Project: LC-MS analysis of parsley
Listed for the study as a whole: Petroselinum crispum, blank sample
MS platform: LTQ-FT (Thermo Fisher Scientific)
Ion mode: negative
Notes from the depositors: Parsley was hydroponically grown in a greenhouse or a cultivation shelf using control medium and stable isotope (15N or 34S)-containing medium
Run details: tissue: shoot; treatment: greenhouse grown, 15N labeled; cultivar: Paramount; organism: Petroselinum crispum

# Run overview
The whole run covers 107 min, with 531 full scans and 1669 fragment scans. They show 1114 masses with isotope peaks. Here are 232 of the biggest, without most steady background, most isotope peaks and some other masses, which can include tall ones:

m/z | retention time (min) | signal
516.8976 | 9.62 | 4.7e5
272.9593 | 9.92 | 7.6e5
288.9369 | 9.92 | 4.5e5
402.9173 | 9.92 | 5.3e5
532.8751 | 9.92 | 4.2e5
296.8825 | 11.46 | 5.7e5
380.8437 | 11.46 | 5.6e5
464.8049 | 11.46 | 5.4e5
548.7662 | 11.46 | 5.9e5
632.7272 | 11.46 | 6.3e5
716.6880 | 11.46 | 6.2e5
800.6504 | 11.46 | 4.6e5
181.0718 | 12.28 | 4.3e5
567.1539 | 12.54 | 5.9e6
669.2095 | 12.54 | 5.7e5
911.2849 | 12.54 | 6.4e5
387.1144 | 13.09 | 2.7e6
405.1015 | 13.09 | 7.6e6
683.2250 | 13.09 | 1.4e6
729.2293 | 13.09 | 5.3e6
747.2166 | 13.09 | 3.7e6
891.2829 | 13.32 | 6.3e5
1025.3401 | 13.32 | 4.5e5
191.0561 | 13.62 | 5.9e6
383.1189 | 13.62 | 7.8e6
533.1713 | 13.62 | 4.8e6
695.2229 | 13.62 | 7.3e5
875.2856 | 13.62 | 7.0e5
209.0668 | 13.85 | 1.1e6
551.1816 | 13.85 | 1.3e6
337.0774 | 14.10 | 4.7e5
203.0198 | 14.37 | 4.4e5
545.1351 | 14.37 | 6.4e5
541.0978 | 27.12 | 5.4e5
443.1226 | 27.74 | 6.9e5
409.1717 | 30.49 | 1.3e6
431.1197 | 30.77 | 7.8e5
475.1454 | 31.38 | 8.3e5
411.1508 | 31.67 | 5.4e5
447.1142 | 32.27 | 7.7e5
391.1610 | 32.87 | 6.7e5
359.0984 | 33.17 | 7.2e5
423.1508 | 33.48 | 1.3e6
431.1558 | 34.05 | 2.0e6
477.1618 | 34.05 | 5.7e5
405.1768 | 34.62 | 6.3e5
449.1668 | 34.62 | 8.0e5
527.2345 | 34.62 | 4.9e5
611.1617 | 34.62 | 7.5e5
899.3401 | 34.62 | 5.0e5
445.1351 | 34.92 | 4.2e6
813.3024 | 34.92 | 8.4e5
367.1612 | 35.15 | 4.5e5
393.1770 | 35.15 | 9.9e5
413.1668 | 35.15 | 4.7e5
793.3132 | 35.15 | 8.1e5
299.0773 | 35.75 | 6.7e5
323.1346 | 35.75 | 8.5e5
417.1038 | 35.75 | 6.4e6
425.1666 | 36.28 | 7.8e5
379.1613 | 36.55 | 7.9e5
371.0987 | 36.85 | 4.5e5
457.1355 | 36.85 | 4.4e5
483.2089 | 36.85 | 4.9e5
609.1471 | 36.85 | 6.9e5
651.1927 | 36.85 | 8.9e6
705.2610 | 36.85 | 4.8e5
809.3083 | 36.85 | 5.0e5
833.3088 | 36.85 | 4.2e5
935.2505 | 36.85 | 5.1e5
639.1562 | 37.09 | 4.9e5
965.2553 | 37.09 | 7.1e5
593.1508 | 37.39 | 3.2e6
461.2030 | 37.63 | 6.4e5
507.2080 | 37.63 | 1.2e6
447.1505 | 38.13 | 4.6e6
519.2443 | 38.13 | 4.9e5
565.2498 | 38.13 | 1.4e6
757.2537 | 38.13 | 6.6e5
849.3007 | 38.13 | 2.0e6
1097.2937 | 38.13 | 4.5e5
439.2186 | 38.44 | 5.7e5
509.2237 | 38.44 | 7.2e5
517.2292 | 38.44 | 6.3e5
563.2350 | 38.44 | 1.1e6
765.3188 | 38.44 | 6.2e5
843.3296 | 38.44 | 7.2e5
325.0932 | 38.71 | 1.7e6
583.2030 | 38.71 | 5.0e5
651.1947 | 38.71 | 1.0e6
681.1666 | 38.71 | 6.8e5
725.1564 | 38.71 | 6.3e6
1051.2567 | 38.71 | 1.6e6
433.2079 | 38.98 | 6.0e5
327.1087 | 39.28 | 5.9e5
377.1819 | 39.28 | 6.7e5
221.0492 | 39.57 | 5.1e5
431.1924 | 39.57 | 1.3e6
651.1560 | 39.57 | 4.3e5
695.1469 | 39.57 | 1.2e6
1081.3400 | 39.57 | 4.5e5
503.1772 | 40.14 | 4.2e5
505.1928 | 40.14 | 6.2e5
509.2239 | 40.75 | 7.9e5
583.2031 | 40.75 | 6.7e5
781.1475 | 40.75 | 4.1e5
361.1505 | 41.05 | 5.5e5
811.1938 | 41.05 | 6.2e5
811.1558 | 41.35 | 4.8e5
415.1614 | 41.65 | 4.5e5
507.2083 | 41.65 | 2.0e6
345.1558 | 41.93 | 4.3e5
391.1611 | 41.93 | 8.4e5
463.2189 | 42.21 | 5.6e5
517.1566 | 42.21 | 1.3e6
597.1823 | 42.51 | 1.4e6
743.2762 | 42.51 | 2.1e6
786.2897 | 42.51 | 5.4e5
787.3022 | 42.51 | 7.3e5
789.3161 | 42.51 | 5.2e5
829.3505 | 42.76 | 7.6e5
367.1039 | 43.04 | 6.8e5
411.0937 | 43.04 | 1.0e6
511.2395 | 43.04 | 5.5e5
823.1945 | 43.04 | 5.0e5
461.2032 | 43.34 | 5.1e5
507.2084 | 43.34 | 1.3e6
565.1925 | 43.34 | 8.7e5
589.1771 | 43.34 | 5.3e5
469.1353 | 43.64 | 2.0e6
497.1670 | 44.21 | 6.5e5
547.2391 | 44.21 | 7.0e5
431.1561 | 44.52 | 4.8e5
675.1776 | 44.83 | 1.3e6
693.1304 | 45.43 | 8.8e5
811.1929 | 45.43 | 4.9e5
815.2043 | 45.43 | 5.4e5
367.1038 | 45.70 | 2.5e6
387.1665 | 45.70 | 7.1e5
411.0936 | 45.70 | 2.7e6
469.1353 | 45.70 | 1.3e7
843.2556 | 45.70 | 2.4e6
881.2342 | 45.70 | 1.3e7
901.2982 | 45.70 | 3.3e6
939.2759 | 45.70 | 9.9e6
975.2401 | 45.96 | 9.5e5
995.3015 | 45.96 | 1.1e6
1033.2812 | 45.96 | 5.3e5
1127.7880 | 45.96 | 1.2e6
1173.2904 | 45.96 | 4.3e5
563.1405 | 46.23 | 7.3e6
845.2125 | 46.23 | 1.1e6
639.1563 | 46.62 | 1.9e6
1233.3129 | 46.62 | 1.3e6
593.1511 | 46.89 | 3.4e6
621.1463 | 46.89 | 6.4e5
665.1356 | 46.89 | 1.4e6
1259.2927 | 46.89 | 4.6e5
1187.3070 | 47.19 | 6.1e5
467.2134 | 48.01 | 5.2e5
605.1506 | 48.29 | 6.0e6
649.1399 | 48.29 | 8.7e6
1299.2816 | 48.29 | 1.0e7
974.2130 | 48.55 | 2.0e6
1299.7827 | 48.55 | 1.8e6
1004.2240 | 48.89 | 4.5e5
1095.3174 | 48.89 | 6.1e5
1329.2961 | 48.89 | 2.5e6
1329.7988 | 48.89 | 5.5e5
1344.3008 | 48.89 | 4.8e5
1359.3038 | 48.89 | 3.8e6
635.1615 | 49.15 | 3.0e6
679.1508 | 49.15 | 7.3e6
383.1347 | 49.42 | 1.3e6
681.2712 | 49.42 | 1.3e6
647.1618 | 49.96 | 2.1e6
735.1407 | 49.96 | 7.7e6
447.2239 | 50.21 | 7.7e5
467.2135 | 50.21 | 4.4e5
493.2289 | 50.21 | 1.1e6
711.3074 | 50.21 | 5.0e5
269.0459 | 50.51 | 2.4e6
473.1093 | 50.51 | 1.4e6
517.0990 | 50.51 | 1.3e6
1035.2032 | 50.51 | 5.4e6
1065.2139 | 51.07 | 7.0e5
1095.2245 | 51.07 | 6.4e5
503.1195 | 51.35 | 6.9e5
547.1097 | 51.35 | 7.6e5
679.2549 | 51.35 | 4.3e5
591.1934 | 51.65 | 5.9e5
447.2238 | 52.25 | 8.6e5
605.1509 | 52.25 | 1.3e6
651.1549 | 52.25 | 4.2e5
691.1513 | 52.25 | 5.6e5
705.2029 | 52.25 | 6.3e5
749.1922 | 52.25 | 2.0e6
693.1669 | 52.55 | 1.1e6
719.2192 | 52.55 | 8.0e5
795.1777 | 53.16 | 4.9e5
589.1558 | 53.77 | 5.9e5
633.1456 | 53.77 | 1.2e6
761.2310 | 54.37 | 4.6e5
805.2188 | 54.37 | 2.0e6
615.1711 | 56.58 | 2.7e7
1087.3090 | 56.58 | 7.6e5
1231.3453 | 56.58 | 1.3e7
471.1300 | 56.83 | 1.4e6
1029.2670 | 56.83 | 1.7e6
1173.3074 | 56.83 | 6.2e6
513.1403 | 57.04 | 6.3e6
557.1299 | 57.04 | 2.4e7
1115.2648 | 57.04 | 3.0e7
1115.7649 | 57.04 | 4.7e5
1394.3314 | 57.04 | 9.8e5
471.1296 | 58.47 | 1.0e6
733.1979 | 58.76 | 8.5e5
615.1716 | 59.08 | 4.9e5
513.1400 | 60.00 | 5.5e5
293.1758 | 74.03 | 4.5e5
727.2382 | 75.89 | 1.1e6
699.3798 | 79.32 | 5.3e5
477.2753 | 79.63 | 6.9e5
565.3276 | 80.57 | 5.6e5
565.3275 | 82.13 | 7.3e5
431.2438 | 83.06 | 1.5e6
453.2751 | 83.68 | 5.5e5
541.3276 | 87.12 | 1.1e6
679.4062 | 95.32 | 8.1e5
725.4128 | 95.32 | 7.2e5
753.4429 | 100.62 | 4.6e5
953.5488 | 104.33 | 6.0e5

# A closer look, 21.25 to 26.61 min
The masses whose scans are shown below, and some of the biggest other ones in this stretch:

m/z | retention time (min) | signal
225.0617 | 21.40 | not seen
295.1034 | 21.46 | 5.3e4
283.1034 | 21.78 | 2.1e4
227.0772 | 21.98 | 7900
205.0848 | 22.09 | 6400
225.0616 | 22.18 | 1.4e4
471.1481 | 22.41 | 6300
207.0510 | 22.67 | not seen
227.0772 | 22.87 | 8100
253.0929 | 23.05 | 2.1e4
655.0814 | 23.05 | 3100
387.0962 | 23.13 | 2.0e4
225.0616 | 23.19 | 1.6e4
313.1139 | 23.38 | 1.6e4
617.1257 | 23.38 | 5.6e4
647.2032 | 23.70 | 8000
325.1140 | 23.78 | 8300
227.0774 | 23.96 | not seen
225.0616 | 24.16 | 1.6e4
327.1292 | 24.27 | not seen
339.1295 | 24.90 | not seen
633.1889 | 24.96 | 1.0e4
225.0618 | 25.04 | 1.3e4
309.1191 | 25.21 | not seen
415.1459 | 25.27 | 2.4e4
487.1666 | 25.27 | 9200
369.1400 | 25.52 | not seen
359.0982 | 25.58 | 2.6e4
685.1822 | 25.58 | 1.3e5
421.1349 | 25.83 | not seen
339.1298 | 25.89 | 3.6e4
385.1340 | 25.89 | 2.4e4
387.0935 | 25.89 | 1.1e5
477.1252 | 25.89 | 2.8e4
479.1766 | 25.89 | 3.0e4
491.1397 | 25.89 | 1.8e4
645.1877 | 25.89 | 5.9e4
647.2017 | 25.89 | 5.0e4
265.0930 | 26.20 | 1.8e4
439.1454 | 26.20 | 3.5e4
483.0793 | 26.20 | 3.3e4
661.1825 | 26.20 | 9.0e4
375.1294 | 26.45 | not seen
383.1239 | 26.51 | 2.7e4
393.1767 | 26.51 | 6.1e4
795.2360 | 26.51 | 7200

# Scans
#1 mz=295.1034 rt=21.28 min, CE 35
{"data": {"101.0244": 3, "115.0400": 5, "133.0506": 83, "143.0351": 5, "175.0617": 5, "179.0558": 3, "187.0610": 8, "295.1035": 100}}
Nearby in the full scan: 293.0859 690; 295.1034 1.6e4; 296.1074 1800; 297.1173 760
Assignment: Ion formula C11H19O9-; adduct and structure open.
Peak assignments:
115.0400 C5H7O3-
133.0506 C5H9O4-
143.0351 C6H7O4-
175.0617 C7H11O5-
187.0610 C8H11O5-
295.1035 C11H19O9- precursor

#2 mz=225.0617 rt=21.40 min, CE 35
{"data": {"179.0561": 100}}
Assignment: Ion formula C7H13O8-; adduct and structure open.
Peak assignments:
179.0561 C6H11O6- (loss of CH2O2)

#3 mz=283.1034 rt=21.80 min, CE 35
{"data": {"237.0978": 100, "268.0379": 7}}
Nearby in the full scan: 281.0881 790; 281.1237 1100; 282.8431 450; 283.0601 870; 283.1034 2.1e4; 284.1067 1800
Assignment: Ion formula C10H19O9-; adduct and structure open.
Peak assignments:
237.0978 C9H17O7- (loss of CH2O2)

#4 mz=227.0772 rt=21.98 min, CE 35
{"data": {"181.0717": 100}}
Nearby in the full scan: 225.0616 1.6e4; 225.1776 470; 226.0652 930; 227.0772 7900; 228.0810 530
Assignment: Ion formula C7H15O8-; adduct and structure open.
Peak assignments:
181.0717 C6H13O6- (loss of CH2O2)

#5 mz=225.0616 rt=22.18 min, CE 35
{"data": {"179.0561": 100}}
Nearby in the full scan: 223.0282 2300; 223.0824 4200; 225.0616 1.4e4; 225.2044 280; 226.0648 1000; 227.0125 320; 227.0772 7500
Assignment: Ion formula C7H13O8-; adduct and structure open.
Peak assignments:
179.0561 C6H11O6- (loss of CH2O2)

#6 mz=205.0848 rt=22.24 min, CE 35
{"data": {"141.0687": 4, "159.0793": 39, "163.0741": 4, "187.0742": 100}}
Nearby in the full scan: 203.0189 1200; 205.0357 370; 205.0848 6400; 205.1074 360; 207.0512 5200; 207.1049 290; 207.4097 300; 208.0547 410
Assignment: Mass differences fit H2O to 187.0742, CH2O2 to 159.0793.

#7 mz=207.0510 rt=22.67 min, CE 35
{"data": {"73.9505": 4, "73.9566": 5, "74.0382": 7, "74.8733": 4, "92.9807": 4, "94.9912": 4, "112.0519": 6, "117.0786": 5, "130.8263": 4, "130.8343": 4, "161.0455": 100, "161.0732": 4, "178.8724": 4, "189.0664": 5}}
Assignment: Ion formula C7H11O7-; adduct and structure open.
Peak assignments:
161.0455 C6H9O5- (loss of CH2O2)

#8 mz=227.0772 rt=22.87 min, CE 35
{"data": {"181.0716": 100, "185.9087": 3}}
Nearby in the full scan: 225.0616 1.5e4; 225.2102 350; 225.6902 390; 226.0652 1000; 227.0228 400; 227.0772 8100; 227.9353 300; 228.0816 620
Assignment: Ion formula C7H15O8-; adduct and structure open.
Peak assignments:
181.0716 C6H13O6- (loss of CH2O2)

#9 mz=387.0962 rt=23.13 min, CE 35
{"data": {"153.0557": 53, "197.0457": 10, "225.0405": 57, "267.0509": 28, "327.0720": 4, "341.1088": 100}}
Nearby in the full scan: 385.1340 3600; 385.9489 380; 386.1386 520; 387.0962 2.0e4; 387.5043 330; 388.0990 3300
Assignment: Tentative formulas, best first: C13H23O11S-, score 0.30.

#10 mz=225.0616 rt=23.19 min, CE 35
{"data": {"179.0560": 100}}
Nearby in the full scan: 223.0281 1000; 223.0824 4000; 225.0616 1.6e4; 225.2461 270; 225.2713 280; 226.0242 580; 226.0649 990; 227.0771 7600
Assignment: Ion formula C7H13O8-; adduct and structure open.
Peak assignments:
179.0560 C6H11O6- (loss of CH2O2)

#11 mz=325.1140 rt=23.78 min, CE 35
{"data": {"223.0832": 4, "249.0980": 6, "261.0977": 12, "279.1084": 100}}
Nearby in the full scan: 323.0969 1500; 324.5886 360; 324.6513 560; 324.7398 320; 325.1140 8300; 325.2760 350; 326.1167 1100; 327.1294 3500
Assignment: Ion formula C12H21O10-; adduct and structure open.
Peak assignments:
223.0832 C8H15O7-
249.0980 C10H17O7- (loss of C2H4O3)
261.0977 C11H17O7- (loss of CH2O2 + H2O)
279.1084 C11H19O8- (loss of CH2O2)

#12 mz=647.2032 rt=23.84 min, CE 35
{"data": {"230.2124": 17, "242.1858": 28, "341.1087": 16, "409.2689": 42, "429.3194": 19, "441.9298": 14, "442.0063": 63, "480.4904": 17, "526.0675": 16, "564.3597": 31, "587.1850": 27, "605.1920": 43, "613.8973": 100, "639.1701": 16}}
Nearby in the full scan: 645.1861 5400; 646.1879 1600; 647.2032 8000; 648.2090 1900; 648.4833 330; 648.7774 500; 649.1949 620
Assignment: Best ion formula, uncertain: C24H39O20-. Much of the strong signal is not assigned to this ion.

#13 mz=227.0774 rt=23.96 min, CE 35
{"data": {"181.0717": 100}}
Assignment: Ion formula C7H15O8-; adduct and structure open. Another ion of the same compound would help confirm this.
Peak assignments:
181.0717 C6H13O6- (loss of CH2O2)

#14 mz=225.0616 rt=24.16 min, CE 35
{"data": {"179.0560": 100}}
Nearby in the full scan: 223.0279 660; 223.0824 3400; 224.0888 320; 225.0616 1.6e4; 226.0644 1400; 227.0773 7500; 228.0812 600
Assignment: Ion formula C7H13O8-; adduct and structure open.
Peak assignments:
179.0560 C6H11O6- (loss of CH2O2)

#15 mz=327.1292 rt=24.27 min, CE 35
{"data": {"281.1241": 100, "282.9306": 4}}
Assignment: Best ion formula, uncertain: C12H23O10-.
Peak assignments:
281.1241 C11H21O8- (loss of CH2O2)

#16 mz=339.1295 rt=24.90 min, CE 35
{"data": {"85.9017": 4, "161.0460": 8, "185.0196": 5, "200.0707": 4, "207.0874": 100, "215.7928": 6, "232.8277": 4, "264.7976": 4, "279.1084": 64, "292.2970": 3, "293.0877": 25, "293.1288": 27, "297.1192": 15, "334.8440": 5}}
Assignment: Best ion formula, uncertain: C13H23O10-.
Peak assignments:
161.0460 C6H9O5-
207.0874 C8H15O6-
279.1084 C11H19O8- (loss of C2H4O2)
293.0877 C11H17O9- (loss of C2H6O)
297.1192 C11H21O9- (loss of C2H2O)

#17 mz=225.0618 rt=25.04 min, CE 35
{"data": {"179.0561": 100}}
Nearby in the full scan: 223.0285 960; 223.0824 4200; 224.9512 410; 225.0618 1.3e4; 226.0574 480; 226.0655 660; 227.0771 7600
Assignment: Best ion formula, uncertain: C7H13O8-.
Peak assignments:
179.0561 C6H11O6- (loss of CH2O2)

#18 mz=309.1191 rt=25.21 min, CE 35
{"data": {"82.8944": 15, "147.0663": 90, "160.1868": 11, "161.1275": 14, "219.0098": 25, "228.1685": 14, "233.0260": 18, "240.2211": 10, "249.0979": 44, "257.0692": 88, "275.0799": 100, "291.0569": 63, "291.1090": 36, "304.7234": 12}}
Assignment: Best ion formula, uncertain: C12H21O9-.

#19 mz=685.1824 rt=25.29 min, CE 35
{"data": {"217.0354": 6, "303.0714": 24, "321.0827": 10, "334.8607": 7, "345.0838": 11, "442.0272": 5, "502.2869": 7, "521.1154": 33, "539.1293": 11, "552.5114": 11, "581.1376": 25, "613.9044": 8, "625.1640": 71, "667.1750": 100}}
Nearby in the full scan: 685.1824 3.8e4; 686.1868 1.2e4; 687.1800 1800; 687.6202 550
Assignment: Tentative formulas, best first: C39H29N2O10-, score 0.68. The first would be C39H30N2O10 as [M-H]-. Under C39H29N2O10-: assigned ions: 667.1750 C39H27N2O9-, 625.1640 C37H25N2O8-, 581.1376 C35H21N2O7-, 521.1154 C33H17N2O5-, 303.0714 C12H15O9-, 217.0354 C8H9O7-.

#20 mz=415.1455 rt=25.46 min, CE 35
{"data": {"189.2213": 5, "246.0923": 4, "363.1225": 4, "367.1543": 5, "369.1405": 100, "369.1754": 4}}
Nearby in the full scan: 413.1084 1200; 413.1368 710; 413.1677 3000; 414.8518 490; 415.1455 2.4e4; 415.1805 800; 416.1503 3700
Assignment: Best ion formula, uncertain: C15H27O13-. Another ion of the same compound would help confirm this.
Peak assignments:
369.1405 C14H25O11- (loss of CH2O2)

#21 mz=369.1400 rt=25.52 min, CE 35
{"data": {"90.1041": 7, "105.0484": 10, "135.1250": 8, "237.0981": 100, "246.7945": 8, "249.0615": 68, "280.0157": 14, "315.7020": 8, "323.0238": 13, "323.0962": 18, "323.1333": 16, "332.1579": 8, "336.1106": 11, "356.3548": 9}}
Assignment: Best ion formula, uncertain: C14H25O11-.
Peak assignments:
237.0981 C9H17O7-
249.0615 C9H13O8-
323.1333 C13H23O9- (loss of CH2O2)

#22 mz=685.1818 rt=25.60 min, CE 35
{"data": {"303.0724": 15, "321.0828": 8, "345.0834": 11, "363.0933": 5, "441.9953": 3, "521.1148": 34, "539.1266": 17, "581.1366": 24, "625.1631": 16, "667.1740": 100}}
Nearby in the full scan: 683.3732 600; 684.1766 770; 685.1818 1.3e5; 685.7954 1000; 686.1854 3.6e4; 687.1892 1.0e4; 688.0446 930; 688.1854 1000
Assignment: Tentative formulas, best first: C39H29N2O10-, score 0.61. The first would be C39H30N2O10 as [M-H]-. Under C39H29N2O10-: fragments: 667.1740 C39H27N2O9-, 625.1631 C37H25N2O8-, 581.1366 C35H21N2O7-, 521.1148 C33H17N2O5-, 303.0724 C12H15O9-. Mass differences fit C2H4O2 to 625.1631.

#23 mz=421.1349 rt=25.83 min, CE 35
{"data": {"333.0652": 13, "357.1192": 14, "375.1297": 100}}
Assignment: Tentative formulas, best first: C17H25O12-, score 0.87. Under C17H25O12-: fragment formulas: 375.1297 C16H23O10-, 357.1192 C16H21O9-. Mass differences fit CH2O2 to 375.1297, CH2O2 + H2O to 357.1192.

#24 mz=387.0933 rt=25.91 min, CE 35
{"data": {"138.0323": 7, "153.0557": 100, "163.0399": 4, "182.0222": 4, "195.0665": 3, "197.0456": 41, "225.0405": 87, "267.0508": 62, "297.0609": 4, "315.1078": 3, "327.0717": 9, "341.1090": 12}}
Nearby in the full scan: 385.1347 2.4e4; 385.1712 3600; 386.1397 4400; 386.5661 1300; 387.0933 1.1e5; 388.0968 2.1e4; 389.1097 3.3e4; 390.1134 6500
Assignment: C16H19O11- fits the precursor's mass; [M-H]- of C16H20O11. Structure not assigned.
Peak assignments:
153.0557 C8H9O3-
163.0399 C9H7O3-
197.0456 C9H9O5-
225.0405 C10H9O6-
267.0508 C12H11O7-
327.0717 C14H15O9- (loss of C2H4O2)

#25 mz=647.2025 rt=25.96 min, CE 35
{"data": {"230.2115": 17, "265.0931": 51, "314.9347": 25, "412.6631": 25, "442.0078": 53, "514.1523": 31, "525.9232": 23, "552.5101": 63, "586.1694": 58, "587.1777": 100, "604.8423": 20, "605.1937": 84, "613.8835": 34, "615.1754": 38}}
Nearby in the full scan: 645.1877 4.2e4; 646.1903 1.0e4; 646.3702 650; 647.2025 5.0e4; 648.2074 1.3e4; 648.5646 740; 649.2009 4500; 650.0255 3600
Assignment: Mass differences fit CH4O to 615.1754, C2H2O to 605.1937.

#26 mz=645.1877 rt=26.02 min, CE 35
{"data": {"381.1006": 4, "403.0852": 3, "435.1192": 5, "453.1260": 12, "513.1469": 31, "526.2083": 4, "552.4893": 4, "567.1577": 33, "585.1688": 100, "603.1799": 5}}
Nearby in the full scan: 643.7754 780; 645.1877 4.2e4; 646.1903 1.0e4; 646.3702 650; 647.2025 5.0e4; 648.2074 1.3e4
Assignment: Mass differences fit C2H4O2 to 585.1688, C5H8O4 to 513.1469.

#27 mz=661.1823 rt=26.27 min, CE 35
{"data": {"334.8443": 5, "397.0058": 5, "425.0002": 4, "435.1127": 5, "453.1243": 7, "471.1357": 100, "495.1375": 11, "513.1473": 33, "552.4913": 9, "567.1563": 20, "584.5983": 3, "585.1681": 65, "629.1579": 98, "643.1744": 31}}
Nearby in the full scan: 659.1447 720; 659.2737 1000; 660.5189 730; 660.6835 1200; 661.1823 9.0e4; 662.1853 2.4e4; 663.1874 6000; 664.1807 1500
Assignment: Best ion formula, uncertain: C24H37O21-.
Peak assignments:
435.1127 C17H23O13-
453.1243 C17H25O14-
471.1357 C17H27O15-
495.1375 C19H27O15-
513.1473 C19H29O16-
567.1563 C22H31O17- (loss of C2H6O4)
585.1681 C22H33O18- (loss of C2H4O3)
629.1579 C23H33O20- (loss of CH4O)
643.1744 C24H35O20- (loss of H2O)

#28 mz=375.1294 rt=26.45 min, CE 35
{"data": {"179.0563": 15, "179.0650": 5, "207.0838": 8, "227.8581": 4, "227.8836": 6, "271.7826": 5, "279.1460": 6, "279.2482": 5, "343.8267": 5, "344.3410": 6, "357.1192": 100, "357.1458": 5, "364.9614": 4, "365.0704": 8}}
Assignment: Best ion formula, uncertain: C16H23O10-.
Peak assignments:
179.0563 C6H11O6-
357.1192 C16H21O9- (loss of H2O)

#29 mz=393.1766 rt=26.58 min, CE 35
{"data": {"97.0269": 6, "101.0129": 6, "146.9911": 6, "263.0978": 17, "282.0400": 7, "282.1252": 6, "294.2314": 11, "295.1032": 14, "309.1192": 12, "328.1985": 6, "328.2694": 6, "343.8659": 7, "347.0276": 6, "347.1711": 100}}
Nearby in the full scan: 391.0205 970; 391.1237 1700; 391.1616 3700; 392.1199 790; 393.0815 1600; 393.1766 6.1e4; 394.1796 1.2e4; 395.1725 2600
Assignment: Best ion formula, uncertain: C17H29O10-.
Peak assignments:
295.1032 C11H19O9- (loss of C6H10O)
309.1192 C12H21O9- (loss of C5H8O)
347.1711 C16H27O8- (loss of CH2O2)

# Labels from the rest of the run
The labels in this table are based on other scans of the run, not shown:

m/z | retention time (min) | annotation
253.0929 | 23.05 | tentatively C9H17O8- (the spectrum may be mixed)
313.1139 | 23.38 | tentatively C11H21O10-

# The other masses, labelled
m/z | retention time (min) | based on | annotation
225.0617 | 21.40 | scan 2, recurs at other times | C7H13O8- (not in the survey scan, so doubtful) (perhaps background, or a peak's tail)
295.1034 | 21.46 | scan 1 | C11H19O9-
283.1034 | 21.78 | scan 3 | C10H19O9-
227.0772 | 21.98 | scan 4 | C7H15O8-
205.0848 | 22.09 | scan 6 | not assigned
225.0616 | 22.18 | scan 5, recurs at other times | C7H13O8- (perhaps background, or a peak's tail)
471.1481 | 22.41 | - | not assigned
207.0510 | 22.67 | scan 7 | C7H11O7- (not in the survey scan, so doubtful)
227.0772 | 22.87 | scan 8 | C7H15O8-
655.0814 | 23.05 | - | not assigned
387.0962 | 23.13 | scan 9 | not assigned
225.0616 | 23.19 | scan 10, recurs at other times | C7H13O8- (perhaps background, or a peak's tail)
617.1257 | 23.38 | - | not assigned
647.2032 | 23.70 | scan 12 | tentatively C24H39O20- (the spectrum may be mixed)
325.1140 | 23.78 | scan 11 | C12H21O10-
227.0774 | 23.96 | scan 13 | probably C7H15O8- (not in the survey scan, so doubtful)
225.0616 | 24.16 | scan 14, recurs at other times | C7H13O8- (perhaps background, or a peak's tail)
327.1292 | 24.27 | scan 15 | tentatively C12H23O10- (not in the survey scan, so doubtful)
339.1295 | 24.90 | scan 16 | tentatively C13H23O10- (not in the survey scan, so doubtful)
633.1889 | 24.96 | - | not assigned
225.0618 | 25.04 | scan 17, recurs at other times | tentatively C7H13O8- (perhaps background, or a peak's tail)
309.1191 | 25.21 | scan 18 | tentatively C12H21O9- (not in the survey scan, so doubtful)
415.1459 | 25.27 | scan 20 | tentatively C15H27O13-
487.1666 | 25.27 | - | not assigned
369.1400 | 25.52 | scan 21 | tentatively C14H25O11- (not in the survey scan, so doubtful)
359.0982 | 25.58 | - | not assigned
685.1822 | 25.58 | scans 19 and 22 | not assigned
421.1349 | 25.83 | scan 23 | not assigned
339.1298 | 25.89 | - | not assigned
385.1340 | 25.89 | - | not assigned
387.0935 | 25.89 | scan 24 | probably C16H20O11 [M-H]-
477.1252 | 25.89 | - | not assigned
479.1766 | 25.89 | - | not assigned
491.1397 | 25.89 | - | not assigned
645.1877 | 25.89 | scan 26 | not assigned
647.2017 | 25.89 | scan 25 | not assigned
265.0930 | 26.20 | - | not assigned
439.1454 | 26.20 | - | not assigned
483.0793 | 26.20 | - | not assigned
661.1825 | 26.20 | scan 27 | tentatively C24H37O21-
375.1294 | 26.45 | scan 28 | tentatively C16H23O10- (not in the survey scan, so doubtful)
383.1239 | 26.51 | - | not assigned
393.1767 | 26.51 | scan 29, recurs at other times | tentatively C17H29O10- (perhaps background, or a peak's tail)
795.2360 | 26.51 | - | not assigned